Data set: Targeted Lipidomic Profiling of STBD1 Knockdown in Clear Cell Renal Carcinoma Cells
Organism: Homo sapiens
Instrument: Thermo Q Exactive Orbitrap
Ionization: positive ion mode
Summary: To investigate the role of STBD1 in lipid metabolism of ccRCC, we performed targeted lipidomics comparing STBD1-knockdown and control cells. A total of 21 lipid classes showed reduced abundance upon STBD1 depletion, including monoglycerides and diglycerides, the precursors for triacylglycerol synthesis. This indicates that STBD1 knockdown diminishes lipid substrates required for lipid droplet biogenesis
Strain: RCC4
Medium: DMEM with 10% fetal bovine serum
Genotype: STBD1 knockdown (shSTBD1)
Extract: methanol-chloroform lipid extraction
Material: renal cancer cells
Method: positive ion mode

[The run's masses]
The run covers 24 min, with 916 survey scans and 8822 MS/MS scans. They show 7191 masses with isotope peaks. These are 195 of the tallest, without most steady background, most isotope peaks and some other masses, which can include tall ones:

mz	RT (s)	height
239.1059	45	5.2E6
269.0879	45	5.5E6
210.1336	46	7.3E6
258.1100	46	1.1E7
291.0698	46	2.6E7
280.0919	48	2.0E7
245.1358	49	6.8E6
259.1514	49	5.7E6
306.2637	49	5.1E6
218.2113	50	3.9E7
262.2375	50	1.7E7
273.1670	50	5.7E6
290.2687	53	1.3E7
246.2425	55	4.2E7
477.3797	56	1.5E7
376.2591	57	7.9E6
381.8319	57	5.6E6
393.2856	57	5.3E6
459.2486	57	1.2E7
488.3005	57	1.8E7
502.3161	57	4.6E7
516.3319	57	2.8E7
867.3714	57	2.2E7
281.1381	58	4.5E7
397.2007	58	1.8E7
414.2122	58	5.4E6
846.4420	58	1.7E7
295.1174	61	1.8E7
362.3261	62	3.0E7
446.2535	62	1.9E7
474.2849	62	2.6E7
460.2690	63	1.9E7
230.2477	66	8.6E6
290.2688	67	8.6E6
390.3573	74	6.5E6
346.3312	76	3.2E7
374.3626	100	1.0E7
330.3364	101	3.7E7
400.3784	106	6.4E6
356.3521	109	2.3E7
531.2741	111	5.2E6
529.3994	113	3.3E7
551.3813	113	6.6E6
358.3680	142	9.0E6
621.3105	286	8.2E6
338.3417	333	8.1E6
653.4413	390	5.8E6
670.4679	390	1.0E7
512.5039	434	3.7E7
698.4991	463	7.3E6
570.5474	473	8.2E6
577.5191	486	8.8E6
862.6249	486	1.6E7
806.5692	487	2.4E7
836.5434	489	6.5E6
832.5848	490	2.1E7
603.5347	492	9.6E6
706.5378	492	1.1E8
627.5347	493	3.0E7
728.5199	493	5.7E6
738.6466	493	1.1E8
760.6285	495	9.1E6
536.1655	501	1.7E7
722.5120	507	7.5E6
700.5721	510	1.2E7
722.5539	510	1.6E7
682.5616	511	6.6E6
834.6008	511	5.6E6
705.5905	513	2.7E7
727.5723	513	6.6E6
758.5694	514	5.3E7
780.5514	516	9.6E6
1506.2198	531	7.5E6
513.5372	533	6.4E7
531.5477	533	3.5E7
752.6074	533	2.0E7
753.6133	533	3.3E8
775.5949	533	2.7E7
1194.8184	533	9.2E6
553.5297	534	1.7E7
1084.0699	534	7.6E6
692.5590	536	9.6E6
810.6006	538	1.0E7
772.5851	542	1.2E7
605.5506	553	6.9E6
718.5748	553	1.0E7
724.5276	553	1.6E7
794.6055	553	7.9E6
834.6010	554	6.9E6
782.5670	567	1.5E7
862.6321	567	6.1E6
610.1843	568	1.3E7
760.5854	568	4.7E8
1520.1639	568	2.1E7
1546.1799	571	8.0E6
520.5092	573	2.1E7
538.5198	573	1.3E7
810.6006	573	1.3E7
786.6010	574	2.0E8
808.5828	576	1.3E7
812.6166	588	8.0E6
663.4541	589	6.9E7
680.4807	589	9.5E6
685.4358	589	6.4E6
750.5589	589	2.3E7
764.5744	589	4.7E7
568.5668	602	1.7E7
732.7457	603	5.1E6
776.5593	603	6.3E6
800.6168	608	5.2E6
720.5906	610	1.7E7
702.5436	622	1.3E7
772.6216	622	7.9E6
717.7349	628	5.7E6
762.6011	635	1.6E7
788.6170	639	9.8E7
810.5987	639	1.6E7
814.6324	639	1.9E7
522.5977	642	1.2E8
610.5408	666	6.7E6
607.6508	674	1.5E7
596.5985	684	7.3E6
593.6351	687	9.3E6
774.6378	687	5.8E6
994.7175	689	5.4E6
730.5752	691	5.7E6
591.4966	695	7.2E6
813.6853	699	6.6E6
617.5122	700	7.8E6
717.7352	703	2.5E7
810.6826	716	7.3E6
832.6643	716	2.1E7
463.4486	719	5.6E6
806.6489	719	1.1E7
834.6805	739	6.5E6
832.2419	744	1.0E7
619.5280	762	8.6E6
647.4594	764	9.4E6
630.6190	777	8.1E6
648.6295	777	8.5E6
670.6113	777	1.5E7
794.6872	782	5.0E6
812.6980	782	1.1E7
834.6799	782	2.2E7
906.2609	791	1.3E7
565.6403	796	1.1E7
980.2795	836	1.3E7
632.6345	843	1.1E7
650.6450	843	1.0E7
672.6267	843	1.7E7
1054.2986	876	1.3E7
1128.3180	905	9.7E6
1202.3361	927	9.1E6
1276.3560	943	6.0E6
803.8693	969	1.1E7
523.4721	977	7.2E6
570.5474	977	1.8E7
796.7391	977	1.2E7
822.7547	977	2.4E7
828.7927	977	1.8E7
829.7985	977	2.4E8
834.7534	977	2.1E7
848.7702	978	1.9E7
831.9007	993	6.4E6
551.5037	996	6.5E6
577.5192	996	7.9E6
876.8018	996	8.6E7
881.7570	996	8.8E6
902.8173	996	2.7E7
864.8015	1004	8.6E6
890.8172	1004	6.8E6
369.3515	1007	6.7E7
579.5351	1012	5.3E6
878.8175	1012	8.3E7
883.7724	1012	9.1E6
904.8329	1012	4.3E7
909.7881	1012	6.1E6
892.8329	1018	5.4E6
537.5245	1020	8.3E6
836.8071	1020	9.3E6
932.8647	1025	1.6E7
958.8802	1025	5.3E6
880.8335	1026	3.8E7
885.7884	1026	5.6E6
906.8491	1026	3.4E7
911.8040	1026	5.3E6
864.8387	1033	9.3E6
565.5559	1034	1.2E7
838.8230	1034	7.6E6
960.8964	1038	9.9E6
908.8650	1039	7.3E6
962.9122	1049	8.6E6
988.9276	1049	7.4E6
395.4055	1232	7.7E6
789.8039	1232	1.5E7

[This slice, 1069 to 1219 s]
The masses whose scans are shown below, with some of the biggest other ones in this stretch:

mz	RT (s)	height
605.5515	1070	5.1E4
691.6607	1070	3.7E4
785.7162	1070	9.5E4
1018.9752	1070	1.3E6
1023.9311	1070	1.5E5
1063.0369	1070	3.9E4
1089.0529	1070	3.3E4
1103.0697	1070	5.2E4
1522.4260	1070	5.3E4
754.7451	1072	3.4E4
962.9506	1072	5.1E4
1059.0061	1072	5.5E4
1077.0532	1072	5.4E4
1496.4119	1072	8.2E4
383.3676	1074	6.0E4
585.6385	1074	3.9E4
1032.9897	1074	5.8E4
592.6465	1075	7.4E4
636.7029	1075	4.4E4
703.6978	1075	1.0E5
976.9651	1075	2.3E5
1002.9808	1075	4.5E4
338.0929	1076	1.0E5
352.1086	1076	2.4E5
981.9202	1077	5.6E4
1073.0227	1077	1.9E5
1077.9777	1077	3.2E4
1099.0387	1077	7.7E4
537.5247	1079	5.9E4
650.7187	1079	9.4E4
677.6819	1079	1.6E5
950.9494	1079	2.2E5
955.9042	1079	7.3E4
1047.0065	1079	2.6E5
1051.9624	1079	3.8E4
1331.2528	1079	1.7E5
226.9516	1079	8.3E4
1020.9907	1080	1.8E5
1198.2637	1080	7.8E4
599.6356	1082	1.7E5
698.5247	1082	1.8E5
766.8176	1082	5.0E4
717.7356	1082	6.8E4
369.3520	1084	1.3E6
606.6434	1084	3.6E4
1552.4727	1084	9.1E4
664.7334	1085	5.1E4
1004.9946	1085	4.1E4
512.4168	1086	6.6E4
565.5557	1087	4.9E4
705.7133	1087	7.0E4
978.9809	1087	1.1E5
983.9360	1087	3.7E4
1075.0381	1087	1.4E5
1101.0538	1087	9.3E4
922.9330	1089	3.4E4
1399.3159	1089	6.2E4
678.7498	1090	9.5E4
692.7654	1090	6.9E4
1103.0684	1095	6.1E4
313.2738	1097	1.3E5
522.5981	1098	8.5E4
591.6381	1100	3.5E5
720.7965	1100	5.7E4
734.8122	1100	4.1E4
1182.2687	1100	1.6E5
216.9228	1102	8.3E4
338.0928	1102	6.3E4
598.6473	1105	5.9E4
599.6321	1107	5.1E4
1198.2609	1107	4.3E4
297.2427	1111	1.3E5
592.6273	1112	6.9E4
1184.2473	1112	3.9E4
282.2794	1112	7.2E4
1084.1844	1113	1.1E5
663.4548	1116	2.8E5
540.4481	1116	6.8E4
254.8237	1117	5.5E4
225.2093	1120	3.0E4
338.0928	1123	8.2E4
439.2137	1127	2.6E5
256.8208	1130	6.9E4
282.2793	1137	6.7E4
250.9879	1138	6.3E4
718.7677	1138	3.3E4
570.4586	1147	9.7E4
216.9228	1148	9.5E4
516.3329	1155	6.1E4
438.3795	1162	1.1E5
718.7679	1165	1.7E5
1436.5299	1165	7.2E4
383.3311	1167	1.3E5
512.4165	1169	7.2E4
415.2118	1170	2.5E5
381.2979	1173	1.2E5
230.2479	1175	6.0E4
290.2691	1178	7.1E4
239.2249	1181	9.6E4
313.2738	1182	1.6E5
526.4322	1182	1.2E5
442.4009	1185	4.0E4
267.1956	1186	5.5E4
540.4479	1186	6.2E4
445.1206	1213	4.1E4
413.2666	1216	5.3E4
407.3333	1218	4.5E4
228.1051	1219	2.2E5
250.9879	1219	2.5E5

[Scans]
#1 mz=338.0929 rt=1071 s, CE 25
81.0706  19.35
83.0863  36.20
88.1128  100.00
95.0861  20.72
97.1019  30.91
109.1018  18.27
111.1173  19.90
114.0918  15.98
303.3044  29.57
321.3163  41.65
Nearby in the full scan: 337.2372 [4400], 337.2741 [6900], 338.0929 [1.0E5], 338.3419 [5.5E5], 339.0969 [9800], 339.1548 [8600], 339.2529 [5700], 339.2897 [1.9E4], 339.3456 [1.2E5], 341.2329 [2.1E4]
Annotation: Low-mass fragments fit 111.1173 C8H15+, 97.1019 C7H13+, 95.0861 C7H11+, 88.1128 C5H14N+, 83.0863 C6H11+. The spectrum may be mixed.

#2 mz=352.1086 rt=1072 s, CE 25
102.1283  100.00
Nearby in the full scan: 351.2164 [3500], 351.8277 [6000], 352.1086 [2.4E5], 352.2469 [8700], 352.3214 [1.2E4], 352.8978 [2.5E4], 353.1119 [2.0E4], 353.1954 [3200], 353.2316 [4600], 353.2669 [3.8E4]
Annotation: Low-mass fragments fit 102.1283 C6H16N+. Candidate ion formulas, none certain: C9H22NO13+, score 0.67.

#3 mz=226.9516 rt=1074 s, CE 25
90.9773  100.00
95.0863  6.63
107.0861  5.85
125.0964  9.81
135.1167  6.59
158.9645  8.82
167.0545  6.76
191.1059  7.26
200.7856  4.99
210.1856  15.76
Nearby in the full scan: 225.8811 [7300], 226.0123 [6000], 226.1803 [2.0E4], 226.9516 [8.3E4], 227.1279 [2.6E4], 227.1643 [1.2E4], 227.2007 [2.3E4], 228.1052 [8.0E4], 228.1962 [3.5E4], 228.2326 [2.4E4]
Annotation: Reads as salt cluster ion. Estimated probability 0.97.

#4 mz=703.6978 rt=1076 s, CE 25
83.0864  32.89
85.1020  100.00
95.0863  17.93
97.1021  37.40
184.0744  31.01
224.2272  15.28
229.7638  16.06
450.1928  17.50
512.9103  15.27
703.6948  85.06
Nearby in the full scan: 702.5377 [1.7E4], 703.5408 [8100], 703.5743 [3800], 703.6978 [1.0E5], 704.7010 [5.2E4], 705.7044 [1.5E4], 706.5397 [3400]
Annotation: Low-mass fragments fit 97.1021 C7H13+, 95.0863 C7H11+, 85.1020 C6H13+, 83.0864 C6H11+. Candidate ion formulas, none certain: C47H91O3+, score 0.68. Top candidate: [M+H]+ of C47H90O3.

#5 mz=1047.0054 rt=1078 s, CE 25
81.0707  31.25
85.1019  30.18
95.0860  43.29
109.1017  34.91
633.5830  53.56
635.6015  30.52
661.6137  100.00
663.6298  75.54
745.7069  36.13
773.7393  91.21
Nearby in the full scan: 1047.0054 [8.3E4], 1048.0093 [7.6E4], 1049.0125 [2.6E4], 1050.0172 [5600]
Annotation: Composition C67H132NO6+; not identified further. Estimated probability 0.92.

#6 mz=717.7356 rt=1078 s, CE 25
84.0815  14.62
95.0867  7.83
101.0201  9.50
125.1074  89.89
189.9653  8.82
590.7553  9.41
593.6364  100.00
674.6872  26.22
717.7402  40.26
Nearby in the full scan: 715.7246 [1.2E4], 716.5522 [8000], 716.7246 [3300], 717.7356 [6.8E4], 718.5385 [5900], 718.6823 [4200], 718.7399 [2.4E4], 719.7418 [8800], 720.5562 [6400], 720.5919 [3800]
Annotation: Low-mass fragments fit 125.1074 C7H13N2+, 84.0815 C5H10N+.

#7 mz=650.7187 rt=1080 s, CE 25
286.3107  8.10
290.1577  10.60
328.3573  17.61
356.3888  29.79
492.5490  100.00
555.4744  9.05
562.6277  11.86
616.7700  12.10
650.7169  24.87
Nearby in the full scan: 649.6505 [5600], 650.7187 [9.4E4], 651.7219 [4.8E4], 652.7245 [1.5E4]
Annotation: Composition C44H92NO+; not identified further. A better scan would help confirm this.

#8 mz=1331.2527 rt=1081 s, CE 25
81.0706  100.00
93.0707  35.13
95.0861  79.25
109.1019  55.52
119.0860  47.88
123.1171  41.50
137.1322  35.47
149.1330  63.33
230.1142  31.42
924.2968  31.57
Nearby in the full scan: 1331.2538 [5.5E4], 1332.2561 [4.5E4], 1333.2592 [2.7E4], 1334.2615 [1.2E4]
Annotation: Low-mass fragments fit 149.1330 C11H17+, 119.0860 C9H11+, 109.1019 C8H13+, 95.0861 C7H11+, 81.0706 C6H9+.

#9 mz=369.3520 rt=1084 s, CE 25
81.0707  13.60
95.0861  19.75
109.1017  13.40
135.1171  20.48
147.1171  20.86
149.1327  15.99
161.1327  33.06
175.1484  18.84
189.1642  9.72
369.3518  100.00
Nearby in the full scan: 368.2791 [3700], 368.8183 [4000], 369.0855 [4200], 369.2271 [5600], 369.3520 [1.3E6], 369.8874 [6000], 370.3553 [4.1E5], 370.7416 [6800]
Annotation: [M+H-2H2O]+ of C27H48O2; a weak lead is 5-beta-cholestan-3-beta,6-beta-diol, CC(C)CCCC(C)C1CCC2C3CC(O)C4CC(O)CCC4(C)C3CCC12C or something close to it. Estimated probability 0.68. Class: Steroids and steroid derivatives.

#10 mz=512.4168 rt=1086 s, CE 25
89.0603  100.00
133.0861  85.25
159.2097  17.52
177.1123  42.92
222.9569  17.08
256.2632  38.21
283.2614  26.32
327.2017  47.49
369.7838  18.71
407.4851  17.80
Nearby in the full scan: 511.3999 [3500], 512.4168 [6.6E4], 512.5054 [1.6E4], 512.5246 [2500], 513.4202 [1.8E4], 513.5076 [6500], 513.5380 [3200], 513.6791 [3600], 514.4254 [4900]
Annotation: Tentative composition C26H58NO8+. This spectrum alone may not be enough to confirm it. Estimated probability 0.75.
Chance of each structure for C26H54O8 [M+NH4]+: 0.39 Dodecylheptaglycol, CCCCCCCCCCCCOCCOCCOCCOCCOCCOCCOCCO; 0.61 something else

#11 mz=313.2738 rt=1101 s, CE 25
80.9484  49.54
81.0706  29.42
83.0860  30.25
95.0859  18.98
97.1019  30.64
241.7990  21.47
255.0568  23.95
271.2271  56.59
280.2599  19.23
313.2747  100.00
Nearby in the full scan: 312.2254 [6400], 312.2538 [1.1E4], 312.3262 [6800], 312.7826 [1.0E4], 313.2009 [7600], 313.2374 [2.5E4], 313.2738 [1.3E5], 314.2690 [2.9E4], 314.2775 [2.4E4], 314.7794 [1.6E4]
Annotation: Precursor loses C3H6 to 271.2271. Composition C19H37O3+; not identified further.

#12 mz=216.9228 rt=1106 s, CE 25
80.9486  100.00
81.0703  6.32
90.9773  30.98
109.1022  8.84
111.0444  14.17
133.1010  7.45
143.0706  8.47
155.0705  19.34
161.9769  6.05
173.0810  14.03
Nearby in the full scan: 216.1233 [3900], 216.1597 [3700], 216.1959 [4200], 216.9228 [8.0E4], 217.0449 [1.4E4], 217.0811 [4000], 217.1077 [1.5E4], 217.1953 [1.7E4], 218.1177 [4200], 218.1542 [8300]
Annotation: Reads as salt cluster ion (C2H2O4ClNa4+). Estimated probability 0.97.

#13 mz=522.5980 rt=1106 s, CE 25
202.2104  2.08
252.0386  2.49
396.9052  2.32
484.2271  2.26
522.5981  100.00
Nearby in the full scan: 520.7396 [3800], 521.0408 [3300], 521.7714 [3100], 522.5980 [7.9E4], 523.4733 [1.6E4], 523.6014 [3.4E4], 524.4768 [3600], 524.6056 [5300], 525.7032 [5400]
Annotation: Tentative composition C36H76N+.

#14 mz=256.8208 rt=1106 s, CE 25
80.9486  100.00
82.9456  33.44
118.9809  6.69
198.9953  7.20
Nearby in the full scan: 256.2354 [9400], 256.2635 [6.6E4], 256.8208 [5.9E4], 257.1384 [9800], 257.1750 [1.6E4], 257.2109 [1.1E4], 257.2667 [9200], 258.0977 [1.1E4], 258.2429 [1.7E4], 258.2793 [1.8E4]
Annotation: Reads as inorganic or metal-containing ion. A better scan would help confirm this. Estimated probability 0.78.

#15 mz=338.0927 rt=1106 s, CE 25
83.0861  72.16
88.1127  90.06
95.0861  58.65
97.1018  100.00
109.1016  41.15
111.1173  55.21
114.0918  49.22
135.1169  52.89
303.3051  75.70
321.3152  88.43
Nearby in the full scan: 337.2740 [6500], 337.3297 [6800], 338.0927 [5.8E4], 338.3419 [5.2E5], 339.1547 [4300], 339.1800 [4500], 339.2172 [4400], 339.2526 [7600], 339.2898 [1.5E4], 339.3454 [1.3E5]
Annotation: Low-mass fragments fit 111.1173 C8H15+, 97.1018 C7H13+, 95.0861 C7H11+, 88.1127 C5H14N+, 83.0861 C6H11+. The spectrum may be mixed.

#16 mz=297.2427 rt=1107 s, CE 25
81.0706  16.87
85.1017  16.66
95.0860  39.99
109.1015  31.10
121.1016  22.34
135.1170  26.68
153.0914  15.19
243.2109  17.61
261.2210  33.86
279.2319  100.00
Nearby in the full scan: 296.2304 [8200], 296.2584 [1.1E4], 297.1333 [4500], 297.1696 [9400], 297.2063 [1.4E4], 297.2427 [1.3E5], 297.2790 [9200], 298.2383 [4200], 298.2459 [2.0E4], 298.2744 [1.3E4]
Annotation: Precursor loses 3 H2O to 243.2109. Composition C18H33O3+; not identified further.

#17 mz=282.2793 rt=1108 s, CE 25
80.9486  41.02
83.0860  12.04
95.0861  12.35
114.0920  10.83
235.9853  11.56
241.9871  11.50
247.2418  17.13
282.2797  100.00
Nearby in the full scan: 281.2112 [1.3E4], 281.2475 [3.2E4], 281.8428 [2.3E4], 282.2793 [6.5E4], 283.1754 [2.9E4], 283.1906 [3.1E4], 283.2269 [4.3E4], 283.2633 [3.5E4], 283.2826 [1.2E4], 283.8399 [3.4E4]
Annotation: Composition C18H36NO+; not identified further. A better scan would help confirm this.

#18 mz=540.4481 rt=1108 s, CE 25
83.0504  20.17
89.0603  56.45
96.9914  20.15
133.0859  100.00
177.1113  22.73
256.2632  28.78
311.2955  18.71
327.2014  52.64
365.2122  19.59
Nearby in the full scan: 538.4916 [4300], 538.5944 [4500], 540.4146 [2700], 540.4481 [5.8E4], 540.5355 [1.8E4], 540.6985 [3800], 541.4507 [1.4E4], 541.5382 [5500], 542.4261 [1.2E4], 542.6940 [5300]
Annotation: [M+NH4]+ of C28H58O8; a weak lead is CCCCCCCCCCCCCCOCCOCCOCCOCCOCCOCCOCCO or something close to it. Estimated probability 0.57.

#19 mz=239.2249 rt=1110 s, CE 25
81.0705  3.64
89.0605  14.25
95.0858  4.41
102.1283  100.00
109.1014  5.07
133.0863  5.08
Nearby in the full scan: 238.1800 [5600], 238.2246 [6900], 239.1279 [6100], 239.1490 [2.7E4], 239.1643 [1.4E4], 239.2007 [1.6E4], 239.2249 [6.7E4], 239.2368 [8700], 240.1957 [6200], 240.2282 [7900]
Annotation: Low-mass fragments fit 102.1283 C6H16N+. The spectrum may be mixed.

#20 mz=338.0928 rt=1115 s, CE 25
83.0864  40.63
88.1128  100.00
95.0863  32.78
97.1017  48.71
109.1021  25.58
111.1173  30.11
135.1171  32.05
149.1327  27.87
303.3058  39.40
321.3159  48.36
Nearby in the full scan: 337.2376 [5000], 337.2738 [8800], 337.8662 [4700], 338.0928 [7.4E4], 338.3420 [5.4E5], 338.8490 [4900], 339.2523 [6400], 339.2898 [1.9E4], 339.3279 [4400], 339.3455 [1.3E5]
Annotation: Low-mass fragments fit 135.1171 C10H15+, 97.1017 C7H13+, 95.0863 C7H11+, 88.1128 C5H14N+, 83.0864 C6H11+. The spectrum may be mixed.

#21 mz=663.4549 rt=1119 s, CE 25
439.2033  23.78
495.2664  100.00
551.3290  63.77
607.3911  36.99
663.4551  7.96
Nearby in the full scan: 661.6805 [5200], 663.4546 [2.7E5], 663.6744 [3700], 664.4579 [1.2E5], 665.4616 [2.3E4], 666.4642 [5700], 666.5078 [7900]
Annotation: Tentative composition C42H64O4P+. This spectrum alone may not be enough to confirm it.

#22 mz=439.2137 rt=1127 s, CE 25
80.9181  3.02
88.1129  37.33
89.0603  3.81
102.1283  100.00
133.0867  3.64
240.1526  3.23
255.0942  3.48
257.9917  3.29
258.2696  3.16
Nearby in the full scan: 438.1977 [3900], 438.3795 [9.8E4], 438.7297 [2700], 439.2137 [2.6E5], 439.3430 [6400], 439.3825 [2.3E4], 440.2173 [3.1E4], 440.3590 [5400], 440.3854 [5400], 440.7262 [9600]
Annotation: Low-mass fragments fit 102.1283 C6H16N+, 88.1129 C5H14N+.

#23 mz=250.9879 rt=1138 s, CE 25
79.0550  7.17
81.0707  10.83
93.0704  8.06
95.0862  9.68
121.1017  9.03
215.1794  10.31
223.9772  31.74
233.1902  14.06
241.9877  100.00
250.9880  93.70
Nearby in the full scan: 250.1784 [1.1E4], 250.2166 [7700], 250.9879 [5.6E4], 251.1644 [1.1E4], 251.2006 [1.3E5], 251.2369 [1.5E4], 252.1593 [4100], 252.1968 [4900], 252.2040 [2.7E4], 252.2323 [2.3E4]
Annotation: Precursor loses HCN to 223.9772. The spectrum may be mixed.

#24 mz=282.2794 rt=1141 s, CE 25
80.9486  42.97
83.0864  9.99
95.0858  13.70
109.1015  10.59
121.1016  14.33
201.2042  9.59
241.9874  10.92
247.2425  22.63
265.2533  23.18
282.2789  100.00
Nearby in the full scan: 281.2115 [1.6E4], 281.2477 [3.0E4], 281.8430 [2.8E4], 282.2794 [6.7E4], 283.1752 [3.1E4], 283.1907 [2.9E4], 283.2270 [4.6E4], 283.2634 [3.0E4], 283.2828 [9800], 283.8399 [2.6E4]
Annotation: Precursor loses NH3 to 265.2533, H2O + NH3 to 247.2425. Composition C18H36NO+; not identified further. Estimated probability 0.94.

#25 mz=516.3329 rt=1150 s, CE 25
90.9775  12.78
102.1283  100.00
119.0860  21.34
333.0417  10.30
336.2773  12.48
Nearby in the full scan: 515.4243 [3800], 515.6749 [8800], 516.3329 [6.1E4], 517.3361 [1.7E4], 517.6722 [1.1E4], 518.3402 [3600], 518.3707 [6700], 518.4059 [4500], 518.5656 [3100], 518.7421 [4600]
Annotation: Low-mass fragments fit 119.0860 C9H11+, 102.1283 C6H16N+. Candidate ion formulas, none certain: C30H46NO6+, score 0.75.

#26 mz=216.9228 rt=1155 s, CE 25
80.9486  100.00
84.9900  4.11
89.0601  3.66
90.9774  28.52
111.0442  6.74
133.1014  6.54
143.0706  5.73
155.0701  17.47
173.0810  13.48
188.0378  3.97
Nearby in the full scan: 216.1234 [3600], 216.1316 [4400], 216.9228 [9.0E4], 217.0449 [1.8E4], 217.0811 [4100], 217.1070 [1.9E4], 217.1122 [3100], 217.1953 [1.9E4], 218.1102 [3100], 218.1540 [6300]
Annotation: Reads as salt cluster ion (C2H2O4ClNa4+). Estimated probability 0.97.

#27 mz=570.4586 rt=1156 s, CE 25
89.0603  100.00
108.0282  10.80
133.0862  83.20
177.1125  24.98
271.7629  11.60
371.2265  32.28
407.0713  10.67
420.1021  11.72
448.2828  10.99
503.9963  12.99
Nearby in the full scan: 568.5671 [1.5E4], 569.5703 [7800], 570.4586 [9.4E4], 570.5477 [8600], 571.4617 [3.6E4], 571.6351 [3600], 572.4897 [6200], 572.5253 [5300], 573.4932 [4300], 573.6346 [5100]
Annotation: Tentative composition C29H64NO9+. This spectrum alone may not be enough to confirm it. Estimated probability 0.72.

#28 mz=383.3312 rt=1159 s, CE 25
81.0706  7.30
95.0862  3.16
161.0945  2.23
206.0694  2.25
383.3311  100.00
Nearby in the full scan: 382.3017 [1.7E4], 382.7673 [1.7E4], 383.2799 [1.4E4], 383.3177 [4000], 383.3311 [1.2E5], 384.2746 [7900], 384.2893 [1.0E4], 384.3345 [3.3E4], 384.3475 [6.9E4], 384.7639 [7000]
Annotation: Composition C27H43O+; not identified further. Estimated probability 0.93. Class: Steroids and steroid derivatives.
Chance of each structure for C27H42O [M+H]+: 0.42 3,5-cholestadien-7-one, CC(C)CCCC(C)C1CCC2C3C(=O)C=C4C=CCCC4(C)C3CCC12C; 0.13 CC(C)CCCC(C)C1CCC2C3C(C=O)=C4C=CCCC4(C)C3CCC12C; 0.05 CC(C)CCCC(C)C1CCC2C3CCC4=CC=CC(=O)C4(C)C3CCC12C; 0.03 CC(C)CCCC(C)C1CCC2C3=CC=C4CC(=O)CCC4(C)C3CCC21C; 0.37 something else

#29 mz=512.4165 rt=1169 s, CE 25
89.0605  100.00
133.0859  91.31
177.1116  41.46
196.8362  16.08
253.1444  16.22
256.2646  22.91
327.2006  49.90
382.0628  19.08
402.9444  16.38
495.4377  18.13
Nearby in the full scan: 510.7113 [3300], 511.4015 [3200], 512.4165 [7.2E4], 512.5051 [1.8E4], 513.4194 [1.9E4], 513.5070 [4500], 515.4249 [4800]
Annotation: Tentative composition C26H58NO8+. Estimated probability 0.87. Class: Organooxygen compounds. A better scan would help confirm this.

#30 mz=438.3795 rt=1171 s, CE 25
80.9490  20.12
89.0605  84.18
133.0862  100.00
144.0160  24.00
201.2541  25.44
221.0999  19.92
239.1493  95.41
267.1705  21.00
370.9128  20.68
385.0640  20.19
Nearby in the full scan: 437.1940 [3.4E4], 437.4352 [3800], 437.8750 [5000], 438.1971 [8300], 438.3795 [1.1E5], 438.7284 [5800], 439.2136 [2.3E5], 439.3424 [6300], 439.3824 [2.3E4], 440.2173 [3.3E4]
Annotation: Ion C23H52NO6+, likely [M+NH4]+ of C23H48O6; structure open. A better scan would help confirm this. Estimated probability 0.71.
Chance of each structure for C23H48O6 [M+NH4]+: 0.22 2-[2-[2-[2-(2-tridecoxyethoxy)ethoxy]ethoxy]ethoxy]ethanol, CCCCCCCCCCCCCOCCOCCOCCOCCOCCO; 0.78 something else

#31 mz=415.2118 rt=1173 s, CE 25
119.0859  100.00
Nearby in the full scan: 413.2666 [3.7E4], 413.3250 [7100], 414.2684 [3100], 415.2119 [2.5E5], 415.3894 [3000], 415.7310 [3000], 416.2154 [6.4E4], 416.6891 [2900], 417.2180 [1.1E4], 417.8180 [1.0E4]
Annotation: Tentative composition C24H31O6+. Estimated probability 0.88.

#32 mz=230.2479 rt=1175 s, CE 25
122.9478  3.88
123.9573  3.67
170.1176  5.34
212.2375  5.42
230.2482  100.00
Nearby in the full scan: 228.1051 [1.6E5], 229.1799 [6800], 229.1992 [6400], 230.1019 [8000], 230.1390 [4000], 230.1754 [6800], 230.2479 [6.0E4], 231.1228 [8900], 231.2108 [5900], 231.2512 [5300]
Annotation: Precursor loses H2O to 212.2375. Composition C14H32NO+; not identified further.

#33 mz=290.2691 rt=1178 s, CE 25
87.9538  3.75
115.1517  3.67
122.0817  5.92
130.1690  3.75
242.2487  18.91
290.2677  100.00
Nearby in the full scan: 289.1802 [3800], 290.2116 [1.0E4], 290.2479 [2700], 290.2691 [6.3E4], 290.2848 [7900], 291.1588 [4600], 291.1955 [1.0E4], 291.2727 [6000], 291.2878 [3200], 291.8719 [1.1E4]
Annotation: Low-mass fragments fit 122.0817 C4H12NO3+. Candidate ion formulas, none certain: C16H36NO3+, score 0.59.

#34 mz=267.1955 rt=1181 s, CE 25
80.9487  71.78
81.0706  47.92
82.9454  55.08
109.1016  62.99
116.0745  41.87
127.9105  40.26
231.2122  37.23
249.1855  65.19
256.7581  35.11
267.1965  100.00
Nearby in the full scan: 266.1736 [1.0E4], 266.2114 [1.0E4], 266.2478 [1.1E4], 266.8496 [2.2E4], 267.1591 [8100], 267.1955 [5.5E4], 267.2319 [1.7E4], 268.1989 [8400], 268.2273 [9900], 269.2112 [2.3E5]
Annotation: Precursor loses H2O to 249.1855. Tentative composition C16H27O3+. Much of the strong signal is not assigned to this ion.

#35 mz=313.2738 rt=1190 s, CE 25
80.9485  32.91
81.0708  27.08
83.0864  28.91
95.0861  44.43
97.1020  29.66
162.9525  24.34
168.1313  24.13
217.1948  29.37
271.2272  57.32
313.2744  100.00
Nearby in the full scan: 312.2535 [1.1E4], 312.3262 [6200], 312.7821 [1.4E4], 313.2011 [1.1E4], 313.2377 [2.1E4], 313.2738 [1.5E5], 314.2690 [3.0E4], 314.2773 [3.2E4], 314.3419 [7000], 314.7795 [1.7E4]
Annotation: Composition C19H37O3+; not identified further. Estimated probability 1.00.

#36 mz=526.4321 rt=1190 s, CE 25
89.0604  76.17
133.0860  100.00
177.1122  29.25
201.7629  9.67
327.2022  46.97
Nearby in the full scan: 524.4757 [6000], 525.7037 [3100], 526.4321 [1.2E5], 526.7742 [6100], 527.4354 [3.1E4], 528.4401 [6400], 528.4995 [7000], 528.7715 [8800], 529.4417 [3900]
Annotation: Ion C27H60NO8+, likely [M+NH4]+ of C27H56O8; structure open. Estimated probability 0.98. Class: Organooxygen compounds.
Chance of each structure for C27H56O8 [M+NH4]+: 0.19 CCCCCCCCCCCCCOCCOCCOCCOCCOCCOCCOCCO; 0.10 CCCCCCCCCCCC(C)OCCOCCOCCOCCOCCOCCOCCO (in silico); 0.71 something else

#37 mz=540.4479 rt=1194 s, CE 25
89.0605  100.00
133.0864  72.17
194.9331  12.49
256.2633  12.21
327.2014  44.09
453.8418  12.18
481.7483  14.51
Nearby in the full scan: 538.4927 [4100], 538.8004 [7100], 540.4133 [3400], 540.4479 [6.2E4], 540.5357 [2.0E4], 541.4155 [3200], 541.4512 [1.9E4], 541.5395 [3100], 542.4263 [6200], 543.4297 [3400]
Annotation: [M+NH4]+ of C28H58O8; a weak lead is CCCCCCCCCCCCCCOCCOCCOCCOCCOCCOCCOCCO or something close to it. Estimated probability 0.58. Class: Organooxygen compounds.

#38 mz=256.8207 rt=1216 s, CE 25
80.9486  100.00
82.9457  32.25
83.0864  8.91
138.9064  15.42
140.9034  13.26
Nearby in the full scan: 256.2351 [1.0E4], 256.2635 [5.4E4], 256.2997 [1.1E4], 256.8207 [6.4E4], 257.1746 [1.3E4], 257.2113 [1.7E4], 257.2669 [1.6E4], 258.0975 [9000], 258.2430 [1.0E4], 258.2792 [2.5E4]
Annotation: Reads as inorganic or metal-containing ion. Estimated probability 0.80.

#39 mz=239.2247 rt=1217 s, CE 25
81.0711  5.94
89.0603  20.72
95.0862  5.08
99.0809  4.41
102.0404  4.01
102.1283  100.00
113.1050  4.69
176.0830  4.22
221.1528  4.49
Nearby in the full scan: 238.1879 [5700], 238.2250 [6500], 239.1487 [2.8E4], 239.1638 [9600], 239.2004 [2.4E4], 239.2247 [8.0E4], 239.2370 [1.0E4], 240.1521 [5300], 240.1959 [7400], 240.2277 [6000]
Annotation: Low-mass fragments fit 102.1283 C6H16N+.

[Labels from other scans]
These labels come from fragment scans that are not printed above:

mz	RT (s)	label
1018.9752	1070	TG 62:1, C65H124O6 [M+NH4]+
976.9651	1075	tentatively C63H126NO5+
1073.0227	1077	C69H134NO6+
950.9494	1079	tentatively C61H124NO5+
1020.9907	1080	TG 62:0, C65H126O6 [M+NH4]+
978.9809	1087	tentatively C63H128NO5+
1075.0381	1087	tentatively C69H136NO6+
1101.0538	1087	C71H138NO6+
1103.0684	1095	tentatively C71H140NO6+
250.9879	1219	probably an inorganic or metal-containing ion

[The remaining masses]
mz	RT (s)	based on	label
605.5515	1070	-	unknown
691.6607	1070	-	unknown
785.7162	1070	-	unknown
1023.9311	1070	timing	probably [M+Na]+ of the molecule that gives 1018.9752 (TG 62:1)
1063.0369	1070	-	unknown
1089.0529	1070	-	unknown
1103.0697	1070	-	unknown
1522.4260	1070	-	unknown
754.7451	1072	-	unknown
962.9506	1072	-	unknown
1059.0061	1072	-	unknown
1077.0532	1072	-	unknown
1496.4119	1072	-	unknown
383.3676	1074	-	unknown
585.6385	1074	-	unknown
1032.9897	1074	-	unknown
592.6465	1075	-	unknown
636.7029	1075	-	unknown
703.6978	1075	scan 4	unknown
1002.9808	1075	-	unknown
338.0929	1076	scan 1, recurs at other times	unknown (perhaps background, or a peak's tail)
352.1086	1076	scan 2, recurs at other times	unknown (perhaps background, or a peak's tail)
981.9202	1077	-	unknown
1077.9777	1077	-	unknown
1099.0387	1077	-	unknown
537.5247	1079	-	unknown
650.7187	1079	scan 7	probably C44H92NO+
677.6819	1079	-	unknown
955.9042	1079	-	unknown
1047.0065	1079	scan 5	C67H132NO6+
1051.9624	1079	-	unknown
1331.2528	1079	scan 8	unknown
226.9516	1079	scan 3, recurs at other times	probably a salt cluster ion (perhaps background, or a peak's tail)
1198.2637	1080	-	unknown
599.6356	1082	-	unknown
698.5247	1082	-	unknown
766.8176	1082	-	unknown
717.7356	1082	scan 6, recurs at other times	unknown (perhaps background, or a peak's tail)
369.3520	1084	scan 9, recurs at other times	tentatively 5-beta-cholestan-3-beta,6-beta-diol or an isomer, C27H48O2 [M+H-2H2O]+ (perhaps background, or a peak's tail)
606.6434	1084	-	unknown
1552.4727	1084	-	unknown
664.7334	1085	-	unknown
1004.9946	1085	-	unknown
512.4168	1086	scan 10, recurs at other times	tentatively C26H58NO8+ (perhaps background, or a peak's tail)
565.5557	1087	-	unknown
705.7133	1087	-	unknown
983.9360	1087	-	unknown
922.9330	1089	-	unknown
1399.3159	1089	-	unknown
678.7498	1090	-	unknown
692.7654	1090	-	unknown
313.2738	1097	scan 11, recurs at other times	probably C19H37O3+ (perhaps background, or a peak's tail)
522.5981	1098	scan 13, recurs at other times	tentatively C36H76N+ (perhaps background, or a peak's tail)
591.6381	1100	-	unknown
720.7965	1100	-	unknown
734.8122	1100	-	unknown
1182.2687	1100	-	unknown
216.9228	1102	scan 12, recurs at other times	probably a salt cluster ion (perhaps background, or a peak's tail)
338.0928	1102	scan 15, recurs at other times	unknown (perhaps background, or a peak's tail)
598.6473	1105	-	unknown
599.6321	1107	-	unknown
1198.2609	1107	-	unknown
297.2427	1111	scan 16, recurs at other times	probably C18H33O3+ (perhaps background, or a peak's tail)
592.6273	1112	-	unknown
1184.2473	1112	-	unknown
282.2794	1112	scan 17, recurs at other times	probably C18H36NO+ (perhaps background, or a peak's tail)
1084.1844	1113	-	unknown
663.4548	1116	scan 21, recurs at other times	tentatively C42H64O4P+ (perhaps background, or a peak's tail)
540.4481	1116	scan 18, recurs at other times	tentatively CCCCCCCCCCCCCCOCCOCCOCCOCCOCCOCCOCCO or an isomer, C28H58O8 [M+NH4]+, usually a lab contaminant (perhaps background, or a peak's tail)
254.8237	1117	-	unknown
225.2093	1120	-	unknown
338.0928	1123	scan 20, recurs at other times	unknown (perhaps background, or a peak's tail)
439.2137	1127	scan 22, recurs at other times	unknown (perhaps background, or a peak's tail)
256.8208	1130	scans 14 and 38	probably an inorganic or metal-containing ion
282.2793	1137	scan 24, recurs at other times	C18H36NO+ (perhaps background, or a peak's tail)
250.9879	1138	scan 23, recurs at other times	unknown (perhaps background, or a peak's tail)
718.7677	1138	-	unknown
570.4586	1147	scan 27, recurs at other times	tentatively C29H64NO9+ (perhaps background, or a peak's tail)
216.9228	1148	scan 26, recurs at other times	probably a salt cluster ion (perhaps background, or a peak's tail)
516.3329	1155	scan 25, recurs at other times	unknown (perhaps background, or a peak's tail)
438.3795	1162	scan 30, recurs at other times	probably C23H48O6 [M+NH4]+ (perhaps background, or a peak's tail)
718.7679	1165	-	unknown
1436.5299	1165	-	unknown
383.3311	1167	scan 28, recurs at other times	C27H43O+ (perhaps background, or a peak's tail)
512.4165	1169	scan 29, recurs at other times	tentatively C26H58NO8+ (perhaps background, or a peak's tail)
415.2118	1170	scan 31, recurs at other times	tentatively C24H31O6+ (perhaps background, or a peak's tail)
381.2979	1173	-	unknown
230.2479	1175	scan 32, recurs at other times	probably C14H32NO+ (perhaps background, or a peak's tail)
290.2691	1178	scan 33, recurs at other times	unknown (perhaps background, or a peak's tail)
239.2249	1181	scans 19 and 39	unknown
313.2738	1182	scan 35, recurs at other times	C19H37O3+ (perhaps background, or a peak's tail)
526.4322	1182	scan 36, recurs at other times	probably C27H56O8 [M+NH4]+ (perhaps background, or a peak's tail)
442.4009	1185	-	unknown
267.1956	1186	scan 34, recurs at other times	tentatively C16H27O3+ (the spectrum may be mixed) (perhaps background, or a peak's tail)
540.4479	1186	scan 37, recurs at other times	tentatively CCCCCCCCCCCCCCOCCOCCOCCOCCOCCOCCOCCO or an isomer, C28H58O8 [M+NH4]+, usually a lab contaminant (perhaps background, or a peak's tail)
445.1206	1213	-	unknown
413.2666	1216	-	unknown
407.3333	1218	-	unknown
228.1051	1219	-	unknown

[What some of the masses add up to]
- At 1070 s, 2 masses probably come from one molecule, TG 62:1 (C65H124O6): 1018.9752 [M+NH4]+ and 1023.9311 [M+Na]+.